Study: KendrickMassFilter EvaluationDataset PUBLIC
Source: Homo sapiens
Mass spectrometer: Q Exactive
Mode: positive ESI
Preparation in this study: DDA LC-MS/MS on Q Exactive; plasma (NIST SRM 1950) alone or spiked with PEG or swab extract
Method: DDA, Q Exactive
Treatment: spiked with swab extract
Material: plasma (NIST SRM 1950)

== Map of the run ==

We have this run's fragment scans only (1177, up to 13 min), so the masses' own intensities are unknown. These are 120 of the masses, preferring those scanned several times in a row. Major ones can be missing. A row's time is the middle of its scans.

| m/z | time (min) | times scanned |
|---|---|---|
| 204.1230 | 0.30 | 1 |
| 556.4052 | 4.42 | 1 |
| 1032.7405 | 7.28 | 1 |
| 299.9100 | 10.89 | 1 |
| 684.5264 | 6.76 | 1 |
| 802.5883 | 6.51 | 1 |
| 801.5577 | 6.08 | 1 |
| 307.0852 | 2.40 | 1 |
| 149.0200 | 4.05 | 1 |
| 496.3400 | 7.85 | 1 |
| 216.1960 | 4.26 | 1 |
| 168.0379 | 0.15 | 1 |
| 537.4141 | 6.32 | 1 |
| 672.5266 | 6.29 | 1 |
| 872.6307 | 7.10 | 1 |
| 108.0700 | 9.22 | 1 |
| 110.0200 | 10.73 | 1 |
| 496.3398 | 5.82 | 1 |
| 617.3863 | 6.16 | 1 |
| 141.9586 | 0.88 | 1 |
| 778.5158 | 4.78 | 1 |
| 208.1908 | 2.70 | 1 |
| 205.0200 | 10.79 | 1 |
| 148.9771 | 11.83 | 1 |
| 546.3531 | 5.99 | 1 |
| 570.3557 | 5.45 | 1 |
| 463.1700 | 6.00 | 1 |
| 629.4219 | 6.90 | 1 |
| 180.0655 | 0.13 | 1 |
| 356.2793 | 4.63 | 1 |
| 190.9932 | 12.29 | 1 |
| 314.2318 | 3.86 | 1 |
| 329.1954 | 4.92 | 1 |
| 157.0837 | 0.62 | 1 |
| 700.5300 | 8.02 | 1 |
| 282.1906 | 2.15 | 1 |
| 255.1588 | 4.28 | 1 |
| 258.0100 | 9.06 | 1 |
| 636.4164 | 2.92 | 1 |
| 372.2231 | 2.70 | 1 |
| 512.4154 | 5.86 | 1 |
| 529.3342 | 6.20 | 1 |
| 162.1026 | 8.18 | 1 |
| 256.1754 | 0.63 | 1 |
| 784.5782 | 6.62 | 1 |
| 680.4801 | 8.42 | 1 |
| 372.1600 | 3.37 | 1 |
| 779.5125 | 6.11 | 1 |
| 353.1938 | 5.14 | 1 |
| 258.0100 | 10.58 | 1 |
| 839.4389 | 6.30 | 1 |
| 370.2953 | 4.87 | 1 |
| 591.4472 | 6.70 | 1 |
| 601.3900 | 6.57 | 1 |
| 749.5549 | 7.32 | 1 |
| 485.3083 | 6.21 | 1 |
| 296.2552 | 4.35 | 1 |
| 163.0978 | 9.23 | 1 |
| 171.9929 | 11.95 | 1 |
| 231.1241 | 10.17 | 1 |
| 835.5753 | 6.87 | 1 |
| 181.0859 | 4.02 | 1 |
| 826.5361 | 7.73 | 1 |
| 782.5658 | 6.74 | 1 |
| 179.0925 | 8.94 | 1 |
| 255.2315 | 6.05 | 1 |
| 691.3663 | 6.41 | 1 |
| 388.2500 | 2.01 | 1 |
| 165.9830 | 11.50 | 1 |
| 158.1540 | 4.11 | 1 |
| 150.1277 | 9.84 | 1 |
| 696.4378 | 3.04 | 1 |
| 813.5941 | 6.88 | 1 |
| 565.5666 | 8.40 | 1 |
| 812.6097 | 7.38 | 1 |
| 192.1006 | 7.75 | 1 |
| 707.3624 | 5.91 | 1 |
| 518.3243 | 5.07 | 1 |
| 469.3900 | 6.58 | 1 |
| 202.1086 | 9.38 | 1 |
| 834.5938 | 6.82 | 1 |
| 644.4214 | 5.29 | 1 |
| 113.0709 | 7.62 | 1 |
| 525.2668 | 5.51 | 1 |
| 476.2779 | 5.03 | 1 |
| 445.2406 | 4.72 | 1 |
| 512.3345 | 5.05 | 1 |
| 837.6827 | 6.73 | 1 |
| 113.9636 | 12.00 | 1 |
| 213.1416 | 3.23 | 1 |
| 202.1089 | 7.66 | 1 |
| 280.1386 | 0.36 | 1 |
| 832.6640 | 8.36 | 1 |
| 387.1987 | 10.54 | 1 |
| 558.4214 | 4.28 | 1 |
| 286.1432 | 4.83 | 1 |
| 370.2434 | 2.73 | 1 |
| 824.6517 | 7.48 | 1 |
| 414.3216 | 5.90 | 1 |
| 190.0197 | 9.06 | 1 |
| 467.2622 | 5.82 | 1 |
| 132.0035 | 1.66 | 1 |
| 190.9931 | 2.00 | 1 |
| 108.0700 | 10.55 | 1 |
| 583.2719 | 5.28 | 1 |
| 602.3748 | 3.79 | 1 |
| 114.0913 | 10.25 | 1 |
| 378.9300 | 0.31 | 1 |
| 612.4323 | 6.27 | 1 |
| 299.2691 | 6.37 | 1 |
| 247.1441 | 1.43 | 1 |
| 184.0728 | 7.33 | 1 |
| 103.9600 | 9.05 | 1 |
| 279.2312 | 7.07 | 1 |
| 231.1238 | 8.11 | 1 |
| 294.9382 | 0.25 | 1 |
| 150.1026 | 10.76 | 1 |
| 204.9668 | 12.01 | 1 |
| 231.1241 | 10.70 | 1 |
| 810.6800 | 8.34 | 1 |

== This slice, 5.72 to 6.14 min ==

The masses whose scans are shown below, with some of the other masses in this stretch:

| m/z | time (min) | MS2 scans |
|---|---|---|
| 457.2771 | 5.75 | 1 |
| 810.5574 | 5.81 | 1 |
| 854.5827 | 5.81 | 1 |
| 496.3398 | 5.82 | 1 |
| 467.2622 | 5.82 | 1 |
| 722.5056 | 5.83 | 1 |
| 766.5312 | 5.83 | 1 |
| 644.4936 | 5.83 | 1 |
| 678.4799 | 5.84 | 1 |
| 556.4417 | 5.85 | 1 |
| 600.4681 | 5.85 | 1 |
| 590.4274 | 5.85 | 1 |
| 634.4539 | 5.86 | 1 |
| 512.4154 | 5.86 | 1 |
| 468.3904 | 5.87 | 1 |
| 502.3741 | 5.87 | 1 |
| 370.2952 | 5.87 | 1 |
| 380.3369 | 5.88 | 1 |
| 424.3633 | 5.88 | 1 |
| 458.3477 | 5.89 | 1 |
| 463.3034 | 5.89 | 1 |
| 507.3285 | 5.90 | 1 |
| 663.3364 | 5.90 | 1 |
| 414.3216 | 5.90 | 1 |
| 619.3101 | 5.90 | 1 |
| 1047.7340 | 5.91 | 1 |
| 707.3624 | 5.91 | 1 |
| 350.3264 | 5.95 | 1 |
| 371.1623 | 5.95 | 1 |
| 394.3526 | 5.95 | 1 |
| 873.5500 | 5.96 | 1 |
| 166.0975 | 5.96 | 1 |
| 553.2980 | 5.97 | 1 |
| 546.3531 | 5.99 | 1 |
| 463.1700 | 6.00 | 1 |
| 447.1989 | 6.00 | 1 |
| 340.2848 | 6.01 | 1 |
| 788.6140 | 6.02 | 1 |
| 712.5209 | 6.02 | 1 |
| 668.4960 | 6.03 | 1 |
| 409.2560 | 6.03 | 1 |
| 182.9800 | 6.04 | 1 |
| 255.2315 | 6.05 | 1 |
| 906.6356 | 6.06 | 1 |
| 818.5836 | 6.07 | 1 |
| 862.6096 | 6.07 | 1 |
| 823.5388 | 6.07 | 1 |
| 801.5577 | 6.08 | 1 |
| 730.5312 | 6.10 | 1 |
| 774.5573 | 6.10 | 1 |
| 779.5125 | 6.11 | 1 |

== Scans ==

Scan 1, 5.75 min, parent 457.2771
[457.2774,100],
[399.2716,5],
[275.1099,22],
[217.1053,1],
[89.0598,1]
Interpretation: [M+Na]+ of C22H42O8; a weak lead is CCCCCCCCCCCC(=O)OCCOCCOCCOCCOCC(=O)O or something close to it. Likely class: Carboxylic acids and derivatives.
Annotated peaks: 89.0598 C4H9O2+; 275.1099 C10H20NaO7+; 399.2716 C20H40NaO6+ (C2H2O2 lost); 457.2774 C22H42NaO8+ (precursor)

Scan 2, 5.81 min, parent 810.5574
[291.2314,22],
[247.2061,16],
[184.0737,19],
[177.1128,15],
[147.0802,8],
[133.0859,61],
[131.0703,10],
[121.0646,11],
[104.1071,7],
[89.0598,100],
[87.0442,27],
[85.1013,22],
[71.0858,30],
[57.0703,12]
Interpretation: [M+NH4]+ of C41H76O14, probably CCCCCCCCCc1ccc(OCCOCCOCCOCCOCCOCCOCCOCCOCCOCCOCCOCCOCCO)cc1.
Structure candidates for C41H76O14 [M+NH4]+, most likely first: CCCCCCCCCc1ccc(OCCOCCOCCOCCOCCOCCOCCOCCOCCOCCOCCOCCOCCO)cc1 0.77; not listed 0.23
Annotated peaks: 57.0703 C4H9+ from *CCCC; 71.0858 C5H11+ from *CCCCC; 85.1013 C6H13+ from *CCCCCC; 87.0442 C4H7O2+; 89.0598 C4H9O2+ from *CCOCCO; 121.0646 C8H9O+; 131.0703 C6H11O3+; 133.0859 C6H13O3+ from *CCOCCOCCO; 147.0802 C10H11O+; 177.1128 C8H17O4+ from *CCOCCOCCOCCO; 247.2061 C17H27O+ from *CCOc1ccc(CCCCCCCCC)cc1; 291.2314 C19H31O2+ from *CCOCCOc1ccc(CCCCCCCCC)cc1

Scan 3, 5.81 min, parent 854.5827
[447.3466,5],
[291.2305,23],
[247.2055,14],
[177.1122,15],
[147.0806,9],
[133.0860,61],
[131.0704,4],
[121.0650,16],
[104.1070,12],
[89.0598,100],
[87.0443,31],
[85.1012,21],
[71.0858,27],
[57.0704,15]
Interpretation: [M+NH4]+ of C43H80O15; a weak lead is CCCCCCCCCc1ccc(OCCOCCOCCOCCOCCOCCOCCOCCOCCOCCOCCOCCOCCOCCO)cc1 or something close to it.
Structure candidates for C43H80O15 [M+NH4]+, most likely first: CCCCCCCCCc1ccc(OCCOCCOCCOCCOCCOCCOCCOCCOCCOCCOCCOCCOCCOCCO)cc1 0.33; CCC(C)CCC(CC)c1ccc(OCCOCCOCCOCCOCCOCCOCCOCCOCCOCCOCCOCCOCCOCCO)cc1 0.06; CCCCCCC(C)(C)c1ccc(OCCOCCOCCOCCOCCOCCOCCOCCOCCOCCOCCOCCOCCOCCO)cc1 0.04; not listed 0.57
Annotated peaks: 57.0704 C4H9+; 71.0858 C5H11+; 85.1012 C6H13+; 87.0443 C4H7O2+; 89.0598 C4H9O2+; 121.0650 C8H9O+; 131.0704 C6H11O3+; 133.0860 C6H13O3+; 147.0806 C10H11O+; 177.1122 C8H17O4+; 247.2055 C17H27O+; 447.3466 C28H47O4+

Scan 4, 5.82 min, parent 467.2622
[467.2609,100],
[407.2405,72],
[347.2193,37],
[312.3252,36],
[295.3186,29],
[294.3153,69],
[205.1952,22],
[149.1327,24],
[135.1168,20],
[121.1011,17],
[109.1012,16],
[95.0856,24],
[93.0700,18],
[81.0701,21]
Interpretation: Precursor loses C2H4O2 to 407.2405. Fragments with one fitting formula: 149.1327 C11H17+, 135.1168 C10H15+, 121.1011 C9H13+, 109.1012 C8H13+, 95.0856 C7H11+, 93.0700 C7H9+, 81.0701 C6H9+. No confident formula. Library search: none.

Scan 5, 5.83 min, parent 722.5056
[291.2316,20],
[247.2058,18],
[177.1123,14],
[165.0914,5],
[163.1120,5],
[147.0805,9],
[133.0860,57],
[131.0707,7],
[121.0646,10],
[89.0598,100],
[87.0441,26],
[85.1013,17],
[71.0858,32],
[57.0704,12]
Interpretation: [M+NH4]+ of C37H68O12; a weak lead is CCCCCCCCCc1ccc(OCCOCCOCCOCCOCCOCCOCCOCCOCCOCCOCCO)cc1 or something close to it. Likely class: Phenol ethers.
Structure candidates for C37H68O12 [M+NH4]+, most likely first: CCCCCCCCCc1ccc(OCCOCCOCCOCCOCCOCCOCCOCCOCCOCCOCCO)cc1 0.37; CCCCCCC(C)(C)c1ccc(OCCOCCOCCOCCOCCOCCOCCOCCOCCOCCOCCO)cc1 0.11; CCC(C)CCC(CC)c1ccc(OCCOCCOCCOCCOCCOCCOCCOCCOCCOCCOCCO)cc1 0.06; not listed 0.46
Annotated peaks: 57.0704 C4H9+; 71.0858 C5H11+; 85.1013 C6H13+; 87.0441 C4H7O2+; 89.0598 C4H9O2+; 121.0646 C8H9O+; 131.0707 C6H11O3+; 133.0860 C6H13O3+; 147.0805 C10H11O+; 163.1120 C11H15O+; 165.0914 C10H13O2+; 177.1123 C8H17O4+; 247.2058 C17H27O+; 291.2316 C19H31O2+

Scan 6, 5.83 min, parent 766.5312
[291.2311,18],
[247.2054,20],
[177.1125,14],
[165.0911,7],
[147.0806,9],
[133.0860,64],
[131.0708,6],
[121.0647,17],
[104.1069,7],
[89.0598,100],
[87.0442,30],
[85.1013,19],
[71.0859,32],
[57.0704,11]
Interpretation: [M+NH4]+ of C39H72O13; a weak lead is CCCCCCCCCc1ccc(OCCOCCOCCOCCOCCOCCOCCOCCOCCOCCOCCOCCO)cc1 or something close to it.
Structure candidates for C39H72O13 [M+NH4]+, most likely first: CCCCCCCCCc1ccc(OCCOCCOCCOCCOCCOCCOCCOCCOCCOCCOCCOCCO)cc1 0.34; CCCCCCC(C)(C)c1ccc(OCCOCCOCCOCCOCCOCCOCCOCCOCCOCCOCCOCCO)cc1 0.10; CCC(C)CCC(CC)c1ccc(OCCOCCOCCOCCOCCOCCOCCOCCOCCOCCOCCOCCO)cc1 0.06; CCCCC(CCCC)c1ccc(OCCOCCOCCOCCOCCOCCOCCOCCOCCOCCOCCOCCO)cc1 0.03; not listed 0.47
Annotated peaks: 57.0704 C4H9+; 71.0859 C5H11+; 85.1013 C6H13+; 87.0442 C4H7O2+; 89.0598 C4H9O2+; 121.0647 C8H9O+; 131.0708 C6H11O3+; 133.0860 C6H13O3+; 147.0806 C10H11O+; 165.0911 C10H13O2+; 177.1125 C8H17O4+; 247.2054 C17H27O+; 291.2311 C19H31O2+

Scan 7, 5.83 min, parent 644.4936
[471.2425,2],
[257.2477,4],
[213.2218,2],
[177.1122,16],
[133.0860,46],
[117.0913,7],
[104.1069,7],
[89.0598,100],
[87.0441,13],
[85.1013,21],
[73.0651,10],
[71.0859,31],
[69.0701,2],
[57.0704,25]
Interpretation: [M+NH4]+ of C32H66O11; a weak lead is CCCCCCCCCCCCOCCOCCOCCOCCOCCOCCOCCOCCOCCOCCO or something close to it.
Annotated peaks: 57.0704 C4H9+; 71.0859 C5H11+; 73.0651 C4H9O+; 85.1013 C6H13+; 87.0441 C4H7O2+; 89.0598 C4H9O2+; 117.0913 C6H13O2+; 133.0860 C6H13O3+; 177.1122 C8H17O4+; 257.2477 C16H33O2+

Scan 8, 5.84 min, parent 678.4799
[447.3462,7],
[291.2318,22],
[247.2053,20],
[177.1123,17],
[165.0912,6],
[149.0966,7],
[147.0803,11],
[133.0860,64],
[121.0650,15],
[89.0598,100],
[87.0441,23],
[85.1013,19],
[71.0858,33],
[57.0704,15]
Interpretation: [M+NH4]+ of C35H64O11; a weak lead is CCCCCCCCCc1ccc(OCCOCCOCCOCCOCCOCCOCCOCCOCCOCCO)cc1 or something close to it.
Structure candidates for C35H64O11 [M+NH4]+, most likely first: CCCCCCCCCc1ccc(OCCOCCOCCOCCOCCOCCOCCOCCOCCOCCO)cc1 0.17; CCCCCCC(C)(C)c1ccc(OCCOCCOCCOCCOCCOCCOCCOCCOCCOCCO)cc1 0.14; CC(C)CC(C)CC(C)c1ccc(OCCOCCOCCOCCOCCOCCOCCOCCOCCOCCO)cc1 0.06; not listed 0.63
Annotated peaks: 57.0704 C4H9+; 71.0858 C5H11+; 85.1013 C6H13+; 87.0441 C4H7O2+; 89.0598 C4H9O2+; 121.0650 C8H9O+; 133.0860 C6H13O3+; 147.0803 C10H11O+; 149.0966 C10H13O+; 165.0912 C10H13O2+; 177.1123 C8H17O4+; 247.2053 C17H27O+; 291.2318 C19H31O2+

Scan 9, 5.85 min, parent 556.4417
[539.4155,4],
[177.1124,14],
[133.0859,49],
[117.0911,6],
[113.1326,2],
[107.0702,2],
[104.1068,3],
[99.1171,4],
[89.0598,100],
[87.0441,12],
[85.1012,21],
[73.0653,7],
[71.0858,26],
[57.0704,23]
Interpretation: [M+NH4]+ of C28H58O9; probably Octaethylene glycol monododecyl ether, CCCCCCCCCCCCOCCOCCOCCOCCOCCOCCOCCOCCO or a near isomer.
Annotated peaks: 57.0704 C4H9+; 71.0858 C5H11+; 73.0653 C4H9O+; 85.1012 C6H13+; 87.0441 C4H7O2+; 89.0598 C4H9O2+; 99.1171 C7H15+; 117.0911 C6H13O2+; 133.0859 C6H13O3+; 177.1124 C8H17O4+; 539.4155 C28H59O9+ (NH3 lost)

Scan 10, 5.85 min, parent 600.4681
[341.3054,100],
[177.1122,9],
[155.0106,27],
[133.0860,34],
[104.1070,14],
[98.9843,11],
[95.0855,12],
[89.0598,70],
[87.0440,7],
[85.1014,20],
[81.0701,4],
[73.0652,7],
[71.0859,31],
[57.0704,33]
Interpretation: [M+NH4]+ of C30H62O10; probably Polidocanol, CCCCCCCCCCCCOCCOCCOCCOCCOCCOCCOCCOCCOCCO or a near isomer. Likely class: Organooxygen compounds.
Annotated peaks: 57.0704 C4H9+; 71.0859 C5H11+; 73.0652 C4H9O+; 85.1014 C6H13+; 87.0440 C4H7O2+; 89.0598 C4H9O2+; 95.0855 C7H11+; 133.0860 C6H13O3+; 177.1122 C8H17O4+

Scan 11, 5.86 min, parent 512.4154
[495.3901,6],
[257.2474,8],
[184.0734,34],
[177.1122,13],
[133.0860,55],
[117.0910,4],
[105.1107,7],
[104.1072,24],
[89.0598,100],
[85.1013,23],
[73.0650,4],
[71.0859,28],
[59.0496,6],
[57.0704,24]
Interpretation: Fragments with one fitting formula: 133.0860 C6H13O3+, 104.1072 C5H14NO+, 89.0598 C4H9O2+, 85.1013 C6H13+, 71.0859 C5H11+, 59.0496 C3H7O+, 57.0704 C4H9+. Commonly read as 133.0860 (polyethylene glycol unit), 104.1072 (choline), 89.0598 (polyethylene glycol unit), though other structures fit. No confident formula. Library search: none.

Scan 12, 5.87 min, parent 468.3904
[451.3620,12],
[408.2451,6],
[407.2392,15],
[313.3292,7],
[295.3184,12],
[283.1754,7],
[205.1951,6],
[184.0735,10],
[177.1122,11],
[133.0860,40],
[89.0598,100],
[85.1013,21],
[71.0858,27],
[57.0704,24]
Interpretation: [M+NH4]+ of C24H50O7; a weak lead is Hexaethylene glycol monododecyl ether, CCCCCCCCCCCCOCCOCCOCCOCCOCCOCCO or something close to it.
Annotated peaks: 57.0704 C4H9+; 71.0858 C5H11+; 85.1013 C6H13+; 205.1951 C15H25+; 283.1754 C12H27O7+; 451.3620 C24H51O7+ (NH3 lost)

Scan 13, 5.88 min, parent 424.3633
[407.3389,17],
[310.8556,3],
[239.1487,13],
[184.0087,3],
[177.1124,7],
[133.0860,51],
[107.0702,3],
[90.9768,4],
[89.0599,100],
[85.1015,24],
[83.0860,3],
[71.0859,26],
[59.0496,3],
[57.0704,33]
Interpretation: [M+NH4]+ of C22H46O6; a weak lead is Laureth-5, CCCCCCCCCCCCOCCOCCOCCOCCOCCO or something close to it.
Annotated peaks: 57.0704 C4H9+; 71.0859 C5H11+; 85.1015 C6H13+; 239.1487 C10H23O6+

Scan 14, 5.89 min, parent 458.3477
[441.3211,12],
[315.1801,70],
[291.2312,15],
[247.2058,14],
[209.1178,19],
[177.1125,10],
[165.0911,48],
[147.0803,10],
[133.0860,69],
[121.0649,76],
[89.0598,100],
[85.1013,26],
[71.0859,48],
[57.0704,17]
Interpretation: Likely formula C25H44O6 ([M+NH4]+, ion C25H48NO6+). Likely class: Benzene and substituted derivatives.
Structure candidates for C25H44O6 [M+NH4]+, most likely first: CCCCCCC(C)(C)c1ccc(OCCOCCOCCOCCOCCO)cc1 0.28; CCCCCCCCCc1ccc(OCCOCCOCCOCCOCCO)cc1 0.14; not listed 0.58
Annotated peaks: 57.0704 C4H9+; 71.0859 C5H11+; 85.1013 C6H13+; 121.0649 C8H9O+; 147.0803 C10H11O+; 165.0911 C10H13O2+; 209.1178 C12H17O3+; 247.2058 C17H27O+; 315.1801 C16H27O6+; 441.3211 C25H45O6+ (NH3 lost)

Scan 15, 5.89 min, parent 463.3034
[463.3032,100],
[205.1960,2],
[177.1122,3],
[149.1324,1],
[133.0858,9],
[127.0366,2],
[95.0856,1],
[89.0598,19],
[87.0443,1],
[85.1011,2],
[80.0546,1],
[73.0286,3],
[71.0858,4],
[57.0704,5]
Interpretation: Elutes with scan 14, and together they fit one molecule, C25H44O6, as [M+NH4]+ there and [M+Na]+ here. The ion is then C25H44NaO6+.
Structure candidates for C25H44O6 [M+Na]+, most likely first: CCCCCCC(C)(C)c1ccc(OCCOCCOCCOCCOCCO)cc1 0.38; not listed 0.62
Annotated peaks: 57.0704 C4H9+; 71.0858 C5H11+; 73.0286 C3H5O2+; 85.1011 C6H13+; 87.0443 C4H7O2+; 95.0856 C7H11+; 127.0366 C4H8NaO3+; 149.1324 C11H17+; 205.1960 C15H25+; 463.3032 C25H44NaO6+ (precursor)

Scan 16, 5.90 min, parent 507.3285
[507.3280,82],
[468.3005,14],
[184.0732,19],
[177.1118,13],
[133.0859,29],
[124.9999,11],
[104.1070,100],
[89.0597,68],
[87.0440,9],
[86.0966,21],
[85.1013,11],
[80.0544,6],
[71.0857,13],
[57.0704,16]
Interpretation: Fragments with one fitting formula: 133.0859 C6H13O3+, 104.1070 C5H14NO+, 89.0597 C4H9O2+, 87.0440 C4H7O2+, 86.0966 C5H12N+, 85.1013 C6H13+, 71.0857 C5H11+, 57.0704 C4H9+. Commonly read as 133.0859 (polyethylene glycol unit), 104.1070 (choline), 89.0597 (polyethylene glycol unit), though other structures fit. Tentative formulas, best first: C24H47N2O9+, score 0.10. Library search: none.

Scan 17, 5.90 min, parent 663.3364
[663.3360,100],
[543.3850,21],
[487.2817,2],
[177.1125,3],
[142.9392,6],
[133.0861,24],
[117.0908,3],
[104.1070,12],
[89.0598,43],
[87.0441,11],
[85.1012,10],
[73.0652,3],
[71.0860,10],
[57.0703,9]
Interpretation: Fragments with one fitting formula: 133.0861 C6H13O3+, 117.0908 C6H13O2+, 104.1070 C5H14NO+, 89.0598 C4H9O2+, 87.0441 C4H7O2+, 85.1012 C6H13+, 73.0652 C4H9O+, 71.0860 C5H11+, 57.0703 C4H9+. Commonly read as 133.0861 (polyethylene glycol unit), 104.1070 (choline), 89.0598 (polyethylene glycol unit), though other structures fit. No confident formula. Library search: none.

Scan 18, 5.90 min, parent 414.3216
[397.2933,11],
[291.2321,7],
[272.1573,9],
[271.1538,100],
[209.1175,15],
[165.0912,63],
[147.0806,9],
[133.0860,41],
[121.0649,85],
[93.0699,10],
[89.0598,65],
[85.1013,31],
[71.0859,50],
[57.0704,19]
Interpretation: Likely formula C23H40O5 ([M+NH4]+, ion C23H44NO5+).
Annotated peaks: 57.0704 C4H9+; 71.0859 C5H11+; 85.1013 C6H13+; 93.0699 C7H9+; 121.0649 C8H9O+; 147.0806 C10H11O+; 165.0912 C10H13O2+; 209.1175 C12H17O3+; 271.1538 C14H23O5+

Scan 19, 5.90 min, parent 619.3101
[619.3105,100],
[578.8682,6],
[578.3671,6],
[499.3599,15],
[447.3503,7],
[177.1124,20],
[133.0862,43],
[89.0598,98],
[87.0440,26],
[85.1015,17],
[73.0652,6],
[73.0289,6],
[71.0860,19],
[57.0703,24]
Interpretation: Fragments with one fitting formula: 133.0862 C6H13O3+, 89.0598 C4H9O2+, 87.0440 C4H7O2+, 85.1015 C6H13+, 73.0652 C4H9O+, 73.0289 C3H5O2+, 71.0860 C5H11+, 57.0703 C4H9+. Commonly read as 133.0862 (polyethylene glycol unit), 89.0598 (polyethylene glycol unit), though other structures fit. Tentative formulas, best first: C33H47O11+, score 0.37. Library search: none.

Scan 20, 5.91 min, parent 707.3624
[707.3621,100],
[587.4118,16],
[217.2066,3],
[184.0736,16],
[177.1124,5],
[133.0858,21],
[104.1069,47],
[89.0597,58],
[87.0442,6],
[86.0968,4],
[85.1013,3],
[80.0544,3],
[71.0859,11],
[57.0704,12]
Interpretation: Fragments with one fitting formula: 133.0858 C6H13O3+, 104.1069 C5H14NO+, 89.0597 C4H9O2+, 87.0442 C4H7O2+, 86.0968 C5H12N+, 85.1013 C6H13+, 71.0859 C5H11+, 57.0704 C4H9+. Commonly read as 133.0858 (polyethylene glycol unit), 104.1069 (choline), 89.0597 (polyethylene glycol unit), though other structures fit. No confident formula. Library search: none.

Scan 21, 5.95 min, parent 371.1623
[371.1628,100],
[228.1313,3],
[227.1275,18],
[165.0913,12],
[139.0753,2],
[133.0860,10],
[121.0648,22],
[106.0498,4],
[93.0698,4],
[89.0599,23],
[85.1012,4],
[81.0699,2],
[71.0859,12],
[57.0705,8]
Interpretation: Fragments with one fitting formula: 165.0913 C10H13O2+, 133.0860 C6H13O3+, 121.0648 C8H9O+, 106.0498 C3H8NO3+, 93.0698 C7H9+, 89.0599 C4H9O2+, 85.1012 C6H13+, 81.0699 C6H9+, 71.0859 C5H11+, 57.0705 C4H9+. Commonly read as 133.0860 (polyethylene glycol unit), 89.0599 (polyethylene glycol unit), though other structures fit. No confident formula. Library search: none.

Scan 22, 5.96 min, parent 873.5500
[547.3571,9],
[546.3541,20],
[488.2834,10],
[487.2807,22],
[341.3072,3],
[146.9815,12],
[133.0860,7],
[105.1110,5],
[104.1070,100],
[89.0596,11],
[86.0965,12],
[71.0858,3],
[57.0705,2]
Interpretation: Fragments with one fitting formula: 133.0860 C6H13O3+, 104.1070 C5H14NO+, 89.0596 C4H9O2+, 86.0965 C5H12N+. Commonly read as 104.1070 (choline), though other structures fit. No confident formula. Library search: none.

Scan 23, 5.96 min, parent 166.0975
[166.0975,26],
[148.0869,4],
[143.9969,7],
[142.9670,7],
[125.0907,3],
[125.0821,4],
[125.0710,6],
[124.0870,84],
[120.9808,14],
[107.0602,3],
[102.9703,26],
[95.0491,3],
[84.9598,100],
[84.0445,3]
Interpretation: Ion formula probably C8H12N3O+. The call may need more than this one scan.

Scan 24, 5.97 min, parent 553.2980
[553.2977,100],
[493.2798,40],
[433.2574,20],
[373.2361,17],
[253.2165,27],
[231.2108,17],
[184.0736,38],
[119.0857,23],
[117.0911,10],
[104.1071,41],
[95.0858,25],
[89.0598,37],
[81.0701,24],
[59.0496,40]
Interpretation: Precursor loses C6H12O6 to 373.2361. Fragments with one fitting formula: 119.0857 C9H11+, 117.0911 C6H13O2+, 104.1071 C5H14NO+, 95.0858 C7H11+, 89.0598 C4H9O2+, 81.0701 C6H9+, 59.0496 C3H7O+. Commonly read as 104.1071 (choline), 89.0598 (polyethylene glycol unit), though other structures fit. No confident formula. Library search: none.

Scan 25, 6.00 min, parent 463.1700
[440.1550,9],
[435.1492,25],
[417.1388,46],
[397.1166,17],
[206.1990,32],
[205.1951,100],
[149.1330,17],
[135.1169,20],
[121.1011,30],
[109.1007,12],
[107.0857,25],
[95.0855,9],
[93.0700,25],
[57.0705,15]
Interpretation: Fragments with one fitting formula: 149.1330 C11H17+, 135.1169 C10H15+, 121.1011 C9H13+, 109.1007 C8H13+, 107.0857 C8H11+, 95.0855 C7H11+, 93.0700 C7H9+, 57.0705 C4H9+. No confident formula. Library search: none.

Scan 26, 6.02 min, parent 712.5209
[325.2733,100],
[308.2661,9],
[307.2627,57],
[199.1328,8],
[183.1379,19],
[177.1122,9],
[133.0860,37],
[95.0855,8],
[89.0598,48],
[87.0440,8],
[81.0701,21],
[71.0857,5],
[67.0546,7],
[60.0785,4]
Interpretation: Likely formula C36H70O12 ([M+NH4]+, ion C36H74NO12+).
Annotated peaks: 67.0546 C5H7+; 71.0857 C5H11+; 81.0701 C6H9+; 87.0440 C4H7O2+; 89.0598 C4H9O2+; 95.0855 C7H11+; 133.0860 C6H13O3+; 177.1122 C8H17O4+; 183.1379 C11H19O2+; 199.1328 C11H19O3+; 307.2627 C20H35O2+; 325.2733 C20H37O3+

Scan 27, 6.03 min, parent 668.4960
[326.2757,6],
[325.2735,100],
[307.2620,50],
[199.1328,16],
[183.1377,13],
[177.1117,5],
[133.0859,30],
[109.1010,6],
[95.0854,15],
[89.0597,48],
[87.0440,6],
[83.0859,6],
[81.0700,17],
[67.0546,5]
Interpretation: Likely formula C34H66O11 ([M+NH4]+, ion C34H70NO11+).
Structure candidates for C34H66O11 [M+NH4]+, most likely first: CCCCCCC(O)CC=CCCCCCCCC(=O)OCCOCCOCCOCCOCCOCCOCCOCCO (in silico) 0.13; not listed 0.87
Annotated peaks: 67.0546 C5H7+; 81.0700 C6H9+; 83.0859 C6H11+; 87.0440 C4H7O2+; 89.0597 C4H9O2+; 95.0854 C7H11+; 109.1010 C8H13+; 133.0859 C6H13O3+; 177.1117 C8H17O4+; 183.1377 C11H19O2+; 199.1328 C11H19O3+; 325.2735 C20H37O3+

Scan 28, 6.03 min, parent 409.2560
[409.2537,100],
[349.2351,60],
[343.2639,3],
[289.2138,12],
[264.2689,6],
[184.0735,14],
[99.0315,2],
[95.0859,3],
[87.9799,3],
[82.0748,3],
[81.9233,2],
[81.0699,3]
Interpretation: Precursor loses C2H4O2 to 349.2351. Tentative formulas, best first: C21H36F3O4+, score 0.21; C21H38NaO6+, score 0.08. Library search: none.

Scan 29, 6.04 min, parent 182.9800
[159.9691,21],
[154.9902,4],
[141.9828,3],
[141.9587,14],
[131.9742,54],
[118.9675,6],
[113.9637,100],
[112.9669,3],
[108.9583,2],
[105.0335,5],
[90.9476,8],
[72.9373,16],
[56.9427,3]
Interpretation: Likely inorganic or metal-containing ion.

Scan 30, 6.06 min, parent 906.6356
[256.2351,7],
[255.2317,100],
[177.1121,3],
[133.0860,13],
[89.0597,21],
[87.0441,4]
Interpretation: [M+NH4]+ of C44H88O17; probably CCCCCCCCCCCCCC(=O)OCCOCCOCCOCCOCCOCCOCCOCCOCCOCCOCCOCCOCCOCCOCCO or a near isomer. Likely class: Fatty Acyls.
Annotated peaks: 87.0441 C4H7O2+; 89.0597 C4H9O2+; 133.0860 C6H13O3+; 255.2317 C16H31O2+

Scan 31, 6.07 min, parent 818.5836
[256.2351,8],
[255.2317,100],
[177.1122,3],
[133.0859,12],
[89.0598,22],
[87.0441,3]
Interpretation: [M+NH4]+ of C40H80O15; probably CCCCCCCCCCCCCC(=O)OCCOCCOCCOCCOCCOCCOCCOCCOCCOCCOCCOCCOCCO or a near isomer. Likely class: Fatty Acyls.
Annotated peaks: 89.0598 C4H9O2+; 133.0859 C6H13O3+; 255.2317 C16H31O2+

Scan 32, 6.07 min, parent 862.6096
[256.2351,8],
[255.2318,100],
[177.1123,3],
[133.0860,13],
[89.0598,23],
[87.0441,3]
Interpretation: [M+NH4]+ of C42H84O16; probably CCCCCCCCCCCCCC(=O)OCCOCCOCCOCCOCCOCCOCCOCCOCCOCCOCCOCCOCCOCCO or a near isomer.
Annotated peaks: 89.0598 C4H9O2+; 133.0860 C6H13O3+; 255.2318 C16H31O2+

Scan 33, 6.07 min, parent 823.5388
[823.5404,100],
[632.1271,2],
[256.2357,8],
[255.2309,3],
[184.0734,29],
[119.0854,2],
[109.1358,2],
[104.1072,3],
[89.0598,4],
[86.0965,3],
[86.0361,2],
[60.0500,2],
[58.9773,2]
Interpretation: Comes out with scan 31, and together they fit one molecule, C40H80O15, as [M+NH4]+ there and [M+Na]+ here. Without that clue: Fragments with one fitting formula: 119.0854 C9H11+, 104.1072 C5H14NO+, 89.0598 C4H9O2+, 86.0965 C5H12N+. No confident formula. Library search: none.

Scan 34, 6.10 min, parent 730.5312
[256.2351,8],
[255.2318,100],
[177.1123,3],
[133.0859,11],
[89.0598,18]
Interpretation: [M+NH4]+ of C36H72O13; probably CCCCCCCCCCCCCC(=O)OCCOCCOCCOCCOCCOCCOCCOCCOCCOCCOCCO or a near isomer. Likely class: Fatty Acyls.
Annotated peaks: 89.0598 C4H9O2+; 133.0859 C6H13O3+; 255.2318 C16H31O2+

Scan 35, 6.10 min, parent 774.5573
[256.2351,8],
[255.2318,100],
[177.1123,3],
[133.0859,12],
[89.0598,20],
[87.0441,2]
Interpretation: [M+NH4]+ of C38H76O14; probably CCCCCCCCCCCCCC(=O)OCCOCCOCCOCCOCCOCCOCCOCCOCCOCCOCCOCCO or a near isomer.
Annotated peaks: 89.0598 C4H9O2+; 133.0859 C6H13O3+; 255.2318 C16H31O2+

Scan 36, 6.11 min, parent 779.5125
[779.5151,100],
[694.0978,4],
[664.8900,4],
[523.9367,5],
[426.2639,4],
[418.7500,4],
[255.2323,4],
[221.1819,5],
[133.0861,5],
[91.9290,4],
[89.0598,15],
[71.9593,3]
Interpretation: Elutes with scan 35, and together they fit one molecule, C38H76O14, as [M+NH4]+ there and [M+Na]+ here. So this ion is probably C38H76NaO14+.

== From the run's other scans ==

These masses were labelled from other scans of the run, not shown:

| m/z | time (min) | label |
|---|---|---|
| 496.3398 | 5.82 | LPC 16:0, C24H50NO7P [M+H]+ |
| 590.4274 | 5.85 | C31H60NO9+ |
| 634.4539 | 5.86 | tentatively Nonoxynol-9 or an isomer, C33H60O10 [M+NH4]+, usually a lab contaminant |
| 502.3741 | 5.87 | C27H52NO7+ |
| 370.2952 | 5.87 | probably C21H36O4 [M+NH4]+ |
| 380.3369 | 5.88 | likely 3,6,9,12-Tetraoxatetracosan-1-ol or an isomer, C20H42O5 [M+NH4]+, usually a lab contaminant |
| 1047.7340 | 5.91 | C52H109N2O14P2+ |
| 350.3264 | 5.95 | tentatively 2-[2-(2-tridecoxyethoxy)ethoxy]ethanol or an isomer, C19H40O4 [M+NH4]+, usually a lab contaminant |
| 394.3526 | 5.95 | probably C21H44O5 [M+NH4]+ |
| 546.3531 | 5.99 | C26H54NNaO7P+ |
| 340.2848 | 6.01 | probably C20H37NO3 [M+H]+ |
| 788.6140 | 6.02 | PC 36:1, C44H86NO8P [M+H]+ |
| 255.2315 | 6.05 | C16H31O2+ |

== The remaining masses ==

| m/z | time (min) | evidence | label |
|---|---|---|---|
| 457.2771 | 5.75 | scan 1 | tentatively CCCCCCCCCCCC(=O)OCCOCCOCCOCCOCC(=O)O or an isomer, C22H42O8 [M+Na]+, usually a lab contaminant |
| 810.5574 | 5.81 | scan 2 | likely CCCCCCCCCc1ccc(OCCOCCOCCOCCOCCOCCOCCOCCOCCOCCOCCOCCOCCO)cc1, C41H76O14 [M+NH4]+, usually a lab contaminant |
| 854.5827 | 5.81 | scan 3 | tentatively CCCCCCCCCc1ccc(OCCOCCOCCOCCOCCOCCOCCOCCOCCOCCOCCOCCOCCOCCO)cc1 or an isomer, C43H80O15 [M+NH4]+, usually a lab contaminant |
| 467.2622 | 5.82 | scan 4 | unknown |
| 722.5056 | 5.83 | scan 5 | tentatively CCCCCCCCCc1ccc(OCCOCCOCCOCCOCCOCCOCCOCCOCCOCCOCCO)cc1 or an isomer, C37H68O12 [M+NH4]+, usually a lab contaminant |
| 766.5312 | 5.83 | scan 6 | tentatively CCCCCCCCCc1ccc(OCCOCCOCCOCCOCCOCCOCCOCCOCCOCCOCCOCCO)cc1 or an isomer, C39H72O13 [M+NH4]+, usually a lab contaminant |
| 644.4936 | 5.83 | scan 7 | tentatively CCCCCCCCCCCCOCCOCCOCCOCCOCCOCCOCCOCCOCCOCCO or an isomer, C32H66O11 [M+NH4]+, usually a lab contaminant |
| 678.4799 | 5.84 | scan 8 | tentatively CCCCCCCCCc1ccc(OCCOCCOCCOCCOCCOCCOCCOCCOCCOCCO)cc1 or an isomer, C35H64O11 [M+NH4]+, usually a lab contaminant |
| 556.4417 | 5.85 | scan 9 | likely Octaethylene glycol monododecyl ether or an isomer, C28H58O9 [M+NH4]+, usually a lab contaminant |
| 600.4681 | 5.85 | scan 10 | likely Polidocanol or an isomer, C30H62O10 [M+NH4]+, usually a lab contaminant |
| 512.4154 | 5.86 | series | probably a PEG-type polymer or detergent, one of a series with steps of C2H4O |
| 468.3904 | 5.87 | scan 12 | tentatively Hexaethylene glycol monododecyl ether or an isomer, C24H50O7 [M+NH4]+, usually a lab contaminant |
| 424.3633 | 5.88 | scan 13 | tentatively Laureth-5 or an isomer, C22H46O6 [M+NH4]+, usually a lab contaminant |
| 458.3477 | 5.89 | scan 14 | probably C25H44O6 [M+NH4]+ |
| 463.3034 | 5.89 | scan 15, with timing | probably [M+Na]+ of the molecule that gives 458.3477 (C25H44O6) |
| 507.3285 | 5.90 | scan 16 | unknown |
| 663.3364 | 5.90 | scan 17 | unknown |
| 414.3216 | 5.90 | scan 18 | probably C23H40O5 [M+NH4]+ |
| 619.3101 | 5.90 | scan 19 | unknown |
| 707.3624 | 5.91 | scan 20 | unknown |
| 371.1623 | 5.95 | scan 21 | unknown |
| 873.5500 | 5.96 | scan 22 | unknown |
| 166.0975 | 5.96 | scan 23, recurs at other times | tentatively C8H12N3O+ (perhaps background, or a peak's tail) |
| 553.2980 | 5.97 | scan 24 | unknown |
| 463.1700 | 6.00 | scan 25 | unknown |
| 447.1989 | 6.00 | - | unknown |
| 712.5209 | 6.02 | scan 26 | probably C36H70O12 [M+NH4]+ |
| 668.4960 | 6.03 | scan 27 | probably C34H66O11 [M+NH4]+ |
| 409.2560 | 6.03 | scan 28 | unknown |
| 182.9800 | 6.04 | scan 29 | probably an inorganic or metal-containing ion |
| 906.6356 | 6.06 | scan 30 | likely CCCCCCCCCCCCCC(=O)OCCOCCOCCOCCOCCOCCOCCOCCOCCOCCOCCOCCOCCOCCOCCO or an isomer, C44H88O17 [M+NH4]+, usually a lab contaminant |
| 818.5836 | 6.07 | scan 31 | likely CCCCCCCCCCCCCC(=O)OCCOCCOCCOCCOCCOCCOCCOCCOCCOCCOCCOCCOCCO or an isomer, C40H80O15 [M+NH4]+, usually a lab contaminant |
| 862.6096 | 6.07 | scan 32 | likely CCCCCCCCCCCCCC(=O)OCCOCCOCCOCCOCCOCCOCCOCCOCCOCCOCCOCCOCCOCCO or an isomer, C42H84O16 [M+NH4]+, usually a lab contaminant |
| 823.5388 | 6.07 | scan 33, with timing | probably [M+Na]+ of the molecule that gives 818.5836 (C40H80O15), usually a lab contaminant |
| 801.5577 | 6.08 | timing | probably [M+H]+ of the molecule that gives 818.5836 (C40H80O15), usually a lab contaminant |
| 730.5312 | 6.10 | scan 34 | likely CCCCCCCCCCCCCC(=O)OCCOCCOCCOCCOCCOCCOCCOCCOCCOCCOCCO or an isomer, C36H72O13 [M+NH4]+, usually a lab contaminant |
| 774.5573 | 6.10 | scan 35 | likely CCCCCCCCCCCCCC(=O)OCCOCCOCCOCCOCCOCCOCCOCCOCCOCCOCCOCCO or an isomer, C38H76O14 [M+NH4]+, usually a lab contaminant |
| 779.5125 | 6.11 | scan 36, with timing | probably [M+Na]+ of the molecule that gives 774.5573 (C38H76O14), usually a lab contaminant |

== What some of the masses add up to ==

- At 5.89 min, 2 masses probably come from one molecule, C25H44O6: 458.3477 [M+NH4]+ and 463.3034 [M+Na]+.
- At 6.07 min, 3 masses probably come from one molecule, likely CCCCCCCCCCCCCC(=O)OCCOCCOCCOCCOCCOCCOCCOCCOCCOCCOCCOCCOCCO or an isomer (C40H80O15), usually a lab contaminant: 818.5836 [M+NH4]+, 801.5577 [M+H]+ and 823.5388 [M+Na]+.
- At 6.10 min, 2 masses probably come from one molecule, likely CCCCCCCCCCCCCC(=O)OCCOCCOCCOCCOCCOCCOCCOCCOCCOCCOCCOCCO or an isomer (C38H76O14), usually a lab contaminant: 774.5573 [M+NH4]+ and 779.5125 [M+Na]+.